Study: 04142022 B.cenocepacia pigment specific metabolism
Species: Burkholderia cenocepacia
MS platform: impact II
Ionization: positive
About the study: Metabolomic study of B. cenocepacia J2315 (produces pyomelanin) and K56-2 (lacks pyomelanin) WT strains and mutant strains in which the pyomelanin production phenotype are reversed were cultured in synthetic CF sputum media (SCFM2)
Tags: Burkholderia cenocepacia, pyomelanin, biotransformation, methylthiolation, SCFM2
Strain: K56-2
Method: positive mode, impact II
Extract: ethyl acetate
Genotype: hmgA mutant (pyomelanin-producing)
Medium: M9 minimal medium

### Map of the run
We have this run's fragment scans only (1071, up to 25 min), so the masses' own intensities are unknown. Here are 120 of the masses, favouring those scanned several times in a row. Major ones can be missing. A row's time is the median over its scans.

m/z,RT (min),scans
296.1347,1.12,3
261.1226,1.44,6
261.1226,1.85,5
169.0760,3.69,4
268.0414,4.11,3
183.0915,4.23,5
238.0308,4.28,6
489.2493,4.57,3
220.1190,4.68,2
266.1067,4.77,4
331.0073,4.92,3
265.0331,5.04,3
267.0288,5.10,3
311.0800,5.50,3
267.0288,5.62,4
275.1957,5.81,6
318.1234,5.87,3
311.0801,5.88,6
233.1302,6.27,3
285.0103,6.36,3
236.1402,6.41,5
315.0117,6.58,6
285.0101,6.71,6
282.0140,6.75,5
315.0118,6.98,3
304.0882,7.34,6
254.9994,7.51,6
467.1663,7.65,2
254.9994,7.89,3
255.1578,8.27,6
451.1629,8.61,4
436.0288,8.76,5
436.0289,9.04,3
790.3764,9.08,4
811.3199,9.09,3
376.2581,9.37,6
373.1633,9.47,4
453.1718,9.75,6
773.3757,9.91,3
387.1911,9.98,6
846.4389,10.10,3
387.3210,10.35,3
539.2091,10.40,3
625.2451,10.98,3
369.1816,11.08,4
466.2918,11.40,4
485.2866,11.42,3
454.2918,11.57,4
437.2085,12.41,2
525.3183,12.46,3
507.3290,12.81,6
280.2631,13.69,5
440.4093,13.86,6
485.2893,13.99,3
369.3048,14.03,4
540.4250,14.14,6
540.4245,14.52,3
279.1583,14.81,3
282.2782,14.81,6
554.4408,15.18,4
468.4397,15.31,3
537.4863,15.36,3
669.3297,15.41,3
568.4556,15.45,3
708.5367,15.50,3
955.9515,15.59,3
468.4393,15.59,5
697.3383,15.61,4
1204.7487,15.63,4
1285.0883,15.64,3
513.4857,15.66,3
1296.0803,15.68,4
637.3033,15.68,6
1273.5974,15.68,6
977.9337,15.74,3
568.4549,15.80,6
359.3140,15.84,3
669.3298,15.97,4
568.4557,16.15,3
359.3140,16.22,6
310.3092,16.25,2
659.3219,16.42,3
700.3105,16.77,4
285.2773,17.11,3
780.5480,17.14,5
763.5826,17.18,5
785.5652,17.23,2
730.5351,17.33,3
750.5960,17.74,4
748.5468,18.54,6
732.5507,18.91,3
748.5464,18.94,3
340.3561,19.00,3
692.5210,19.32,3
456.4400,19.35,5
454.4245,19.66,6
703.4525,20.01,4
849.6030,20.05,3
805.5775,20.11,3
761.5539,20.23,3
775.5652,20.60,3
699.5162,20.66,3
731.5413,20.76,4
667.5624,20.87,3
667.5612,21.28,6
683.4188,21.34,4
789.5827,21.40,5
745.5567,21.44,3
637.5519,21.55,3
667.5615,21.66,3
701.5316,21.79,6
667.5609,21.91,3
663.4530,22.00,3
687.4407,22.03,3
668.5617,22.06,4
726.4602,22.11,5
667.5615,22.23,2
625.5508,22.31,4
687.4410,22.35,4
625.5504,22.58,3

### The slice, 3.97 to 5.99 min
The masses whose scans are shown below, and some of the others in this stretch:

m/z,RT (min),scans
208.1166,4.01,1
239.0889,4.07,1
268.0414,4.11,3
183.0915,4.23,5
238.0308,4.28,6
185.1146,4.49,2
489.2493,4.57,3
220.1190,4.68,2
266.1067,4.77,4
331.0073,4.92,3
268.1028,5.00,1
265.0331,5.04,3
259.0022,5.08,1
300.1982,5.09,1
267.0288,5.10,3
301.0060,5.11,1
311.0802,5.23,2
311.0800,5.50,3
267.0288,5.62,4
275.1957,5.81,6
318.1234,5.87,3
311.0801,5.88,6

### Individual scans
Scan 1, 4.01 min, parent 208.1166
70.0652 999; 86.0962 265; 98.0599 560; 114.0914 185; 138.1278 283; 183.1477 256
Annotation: By mass alone: 138.1278 C9H16N+, 114.0914 C6H12NO+, 86.0962 C5H12N+, 70.0652 C4H8N+. Commonly read as 86.0962 (leucine or isoleucine immonium), 70.0652 (proline immonium), though other structures fit. Candidate ion formulas, none certain: C8H18NO5+ 0.27. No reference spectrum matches.

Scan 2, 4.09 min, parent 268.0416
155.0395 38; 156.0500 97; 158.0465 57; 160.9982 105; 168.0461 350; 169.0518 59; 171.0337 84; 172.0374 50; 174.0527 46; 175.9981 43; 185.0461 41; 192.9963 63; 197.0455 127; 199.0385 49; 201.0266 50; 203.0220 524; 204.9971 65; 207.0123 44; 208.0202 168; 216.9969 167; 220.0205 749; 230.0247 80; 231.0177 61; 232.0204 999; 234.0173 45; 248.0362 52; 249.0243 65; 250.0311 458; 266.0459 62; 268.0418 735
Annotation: Losses from the precursor: H2O to 250.0311, 2 H2O to 232.0204, C2H4O2 to 208.0202. Formula: undetermined. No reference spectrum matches.

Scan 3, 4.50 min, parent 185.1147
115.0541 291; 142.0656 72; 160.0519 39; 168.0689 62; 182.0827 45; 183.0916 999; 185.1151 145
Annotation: Formula: undetermined. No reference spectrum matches.

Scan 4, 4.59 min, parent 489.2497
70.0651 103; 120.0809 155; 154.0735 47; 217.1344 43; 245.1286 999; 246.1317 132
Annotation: The ion is C28H33N4O4+. Estimated probability 1.00.

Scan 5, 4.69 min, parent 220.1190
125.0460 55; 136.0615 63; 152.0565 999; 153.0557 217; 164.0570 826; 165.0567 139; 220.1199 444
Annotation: Assigned ions: 164.0570 C6H6N5O+, 152.0565 C5H6N5O+. Likely formula C10H13N5O ([M+H]+, ion C10H14N5O+). Estimated probability 0.99.
Possible structures for C10H13N5O [M+H]+ (probability): 8-oxo-isopentenyladenine, CC(C)=CCNc1ncnc2[nH]c(=O)[nH]c12 (42%) | 6-(3-methylbut-2-enylimino)-3,5-dihydropurin-2-one, CC(C)=CCN=C1NC(=O)NC2=NC=NC21 (18%) | other (40%)

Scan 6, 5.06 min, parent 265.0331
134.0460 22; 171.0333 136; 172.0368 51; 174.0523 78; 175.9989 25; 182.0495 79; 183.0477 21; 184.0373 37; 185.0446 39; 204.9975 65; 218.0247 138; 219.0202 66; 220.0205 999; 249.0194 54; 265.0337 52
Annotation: Probably not a sample metabolite as such: iron adduct ion, FeC10H15N3S+. Estimated probability 0.67.

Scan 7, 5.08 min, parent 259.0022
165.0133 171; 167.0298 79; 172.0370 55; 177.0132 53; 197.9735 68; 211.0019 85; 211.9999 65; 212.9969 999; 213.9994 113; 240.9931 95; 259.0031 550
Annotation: Losses from the precursor: CH2O2 to 212.9969. Candidate ion formulas, none certain: C8H7N2O6S+ 0.17. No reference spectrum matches.

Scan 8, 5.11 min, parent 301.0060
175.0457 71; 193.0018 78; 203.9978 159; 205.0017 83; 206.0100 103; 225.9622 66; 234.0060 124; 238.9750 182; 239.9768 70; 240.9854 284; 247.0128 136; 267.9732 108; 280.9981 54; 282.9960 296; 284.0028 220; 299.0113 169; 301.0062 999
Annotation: Losses from the precursor: H2O to 282.9960, C2H4O2 to 240.9854. Formula: undetermined. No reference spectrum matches.

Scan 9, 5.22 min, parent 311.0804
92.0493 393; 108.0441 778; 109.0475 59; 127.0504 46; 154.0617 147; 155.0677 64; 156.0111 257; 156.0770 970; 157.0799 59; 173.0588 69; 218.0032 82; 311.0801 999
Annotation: [M+H]+ of Sulfadimethoxine (C12H14N4O4S); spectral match. COc1cc(NS(=O)(=O)c2ccc(N)cc2)nc(OC)n1 The isomer Sulfadoxine (COc1ncnc(NS(=O)(=O)c2ccc(N)cc2)c1OC) fits about as well.

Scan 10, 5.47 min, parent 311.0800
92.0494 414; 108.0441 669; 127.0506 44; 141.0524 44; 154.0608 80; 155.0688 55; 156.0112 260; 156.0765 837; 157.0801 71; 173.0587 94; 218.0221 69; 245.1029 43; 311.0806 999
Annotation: Peaks explained: 156.0765 C6H10N3O2+, 108.0441 C6H6NO+. C12H14N4O4S, seen as [M+H]+. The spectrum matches Sulfadimethoxine, COc1cc(NS(=O)(=O)c2ccc(N)cc2)nc(OC)n1 (MSI level 2). Alternative with the same formula: Sulfadoxine (COc1ncnc(NS(=O)(=O)c2ccc(N)cc2)c1OC).

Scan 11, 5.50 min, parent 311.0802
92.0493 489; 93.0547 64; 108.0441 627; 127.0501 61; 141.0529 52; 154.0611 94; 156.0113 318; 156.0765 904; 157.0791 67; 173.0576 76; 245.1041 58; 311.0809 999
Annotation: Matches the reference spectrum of Sulfadimethoxine. Formula C12H14N4O4S, ion [M+H]+, structure c1cc(N)ccc1S(=O)(=O)Nc1cc(OC)nc(OC)n1. Alternative with the same formula: Sulfadoxine (COc1ncnc(NS(=O)(=O)c2ccc(N)cc2)c1OC).

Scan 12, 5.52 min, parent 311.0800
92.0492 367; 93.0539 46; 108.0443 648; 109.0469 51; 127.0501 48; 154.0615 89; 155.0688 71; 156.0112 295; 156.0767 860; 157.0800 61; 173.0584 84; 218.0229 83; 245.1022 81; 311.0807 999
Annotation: Assigned ions: 156.0767 C6H10N3O2+, 156.0112 C6H6NO2S+, 108.0443 C6H6NO+, 92.0492 C6H6N+. [M+H]+, C12H14N4O4S, COc1cc(NS(=O)(=O)c2ccc(N)cc2)nc(OC)n1, Sulfadimethoxine [level 2] The spectrum does not separate it from Sulfadoxine (COc1ncnc(NS(=O)(=O)c2ccc(N)cc2)c1OC).

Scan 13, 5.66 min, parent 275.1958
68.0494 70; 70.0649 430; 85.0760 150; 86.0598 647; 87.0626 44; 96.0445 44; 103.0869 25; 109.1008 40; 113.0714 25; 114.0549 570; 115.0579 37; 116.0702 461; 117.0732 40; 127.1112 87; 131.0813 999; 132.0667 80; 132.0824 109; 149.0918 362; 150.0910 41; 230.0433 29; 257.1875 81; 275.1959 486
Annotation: Fragment formulas: 131.0813 C5H11N2O2+, 86.0598 C4H8NO+. Likely formula C13H26N2O4 ([M+H]+, ion C13H27N2O4+). Estimated probability 1.00.
Possible structures for C13H26N2O4 [M+H]+ (probability): CCCCCCCC(=O)N(O)CCCC(N)C(=O)O (in silico) (13%) | other (87%)

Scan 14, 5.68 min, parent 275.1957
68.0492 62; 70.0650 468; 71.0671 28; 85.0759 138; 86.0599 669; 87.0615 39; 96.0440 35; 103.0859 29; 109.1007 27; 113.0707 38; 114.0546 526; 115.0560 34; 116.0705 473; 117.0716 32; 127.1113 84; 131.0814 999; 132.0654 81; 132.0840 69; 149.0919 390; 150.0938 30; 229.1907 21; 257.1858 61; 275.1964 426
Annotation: Likely formula C13H26N2O4 ([M+H]+, ion C13H27N2O4+). Estimated probability 1.00. Class: Carboxylic acids and derivatives.
Possible structures for C13H26N2O4 [M+H]+ (probability): CCCCCCCC(=O)N(O)CCCC(N)C(=O)O (in silico) (13%) | other (87%)

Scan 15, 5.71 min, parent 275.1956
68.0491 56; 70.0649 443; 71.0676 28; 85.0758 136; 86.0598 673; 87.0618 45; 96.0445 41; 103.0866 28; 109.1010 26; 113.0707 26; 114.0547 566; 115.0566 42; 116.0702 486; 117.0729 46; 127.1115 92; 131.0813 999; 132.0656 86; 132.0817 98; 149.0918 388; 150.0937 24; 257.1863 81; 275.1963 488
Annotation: Likely formula C13H26N2O4 ([M+H]+, ion C13H27N2O4+). Estimated probability 1.00. Class: Carboxylic acids and derivatives.
Possible structures for C13H26N2O4 [M+H]+ (probability): CCCCCCCC(=O)N(O)CCCC(N)C(=O)O (in silico) (13%) | other (87%)

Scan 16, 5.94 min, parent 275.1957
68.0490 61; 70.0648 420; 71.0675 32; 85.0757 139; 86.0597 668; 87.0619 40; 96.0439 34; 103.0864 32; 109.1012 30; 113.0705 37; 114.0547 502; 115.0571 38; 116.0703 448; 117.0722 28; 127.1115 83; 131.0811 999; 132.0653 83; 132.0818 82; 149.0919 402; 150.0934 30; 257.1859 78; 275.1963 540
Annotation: Peaks explained: 131.0811 C5H11N2O2+, 116.0703 C5H10NO2+, 114.0547 C5H8NO2+, 86.0597 C4H8NO+. Likely formula C13H26N2O4 ([M+H]+, ion C13H27N2O4+). Estimated probability 1.00.
Possible structures for C13H26N2O4 [M+H]+ (probability): CCCCCCCC(=O)N(O)CCCC(N)C(=O)O (in silico) (13%) | other (87%)

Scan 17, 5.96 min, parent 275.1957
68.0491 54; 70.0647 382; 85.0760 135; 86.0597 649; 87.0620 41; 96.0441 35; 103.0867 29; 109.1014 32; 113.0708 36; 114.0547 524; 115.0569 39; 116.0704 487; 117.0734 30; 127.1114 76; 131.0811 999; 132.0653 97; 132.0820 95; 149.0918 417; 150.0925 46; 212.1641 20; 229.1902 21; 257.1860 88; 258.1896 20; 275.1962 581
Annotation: Fragment formulas: 131.0811 C5H11N2O2+, 116.0704 C5H10NO2+, 114.0547 C5H8NO2+, 86.0597 C4H8NO+. Likely formula C13H26N2O4 ([M+H]+, ion C13H27N2O4+). Estimated probability 1.00.
Possible structures for C13H26N2O4 [M+H]+ (probability): CCCCCCCC(=O)N(O)CCCC(N)C(=O)O (in silico) (13%) | other (87%)

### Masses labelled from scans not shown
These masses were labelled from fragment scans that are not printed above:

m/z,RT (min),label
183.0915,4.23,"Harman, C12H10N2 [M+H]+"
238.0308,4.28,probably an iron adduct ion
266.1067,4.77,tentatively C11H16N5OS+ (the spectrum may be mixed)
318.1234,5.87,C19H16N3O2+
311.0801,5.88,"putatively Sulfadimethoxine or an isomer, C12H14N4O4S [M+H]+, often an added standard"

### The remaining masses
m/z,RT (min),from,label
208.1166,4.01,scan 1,no label
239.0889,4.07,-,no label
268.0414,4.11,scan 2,no label
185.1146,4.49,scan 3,no label
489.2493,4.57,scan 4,C28H33N4O4+
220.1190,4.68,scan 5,probably C10H13N5O [M+H]+
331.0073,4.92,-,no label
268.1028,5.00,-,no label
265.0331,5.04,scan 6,probably an iron adduct ion
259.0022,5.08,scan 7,no label
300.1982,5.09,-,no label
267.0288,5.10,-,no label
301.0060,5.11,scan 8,no label
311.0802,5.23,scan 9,"putatively Sulfadimethoxine or an isomer, C12H14N4O4S [M+H]+, often an added standard"
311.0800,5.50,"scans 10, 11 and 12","putatively Sulfadimethoxine or an isomer, C12H14N4O4S [M+H]+, often an added standard"
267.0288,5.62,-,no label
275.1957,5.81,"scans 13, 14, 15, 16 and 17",probably C13H26N2O4 [M+H]+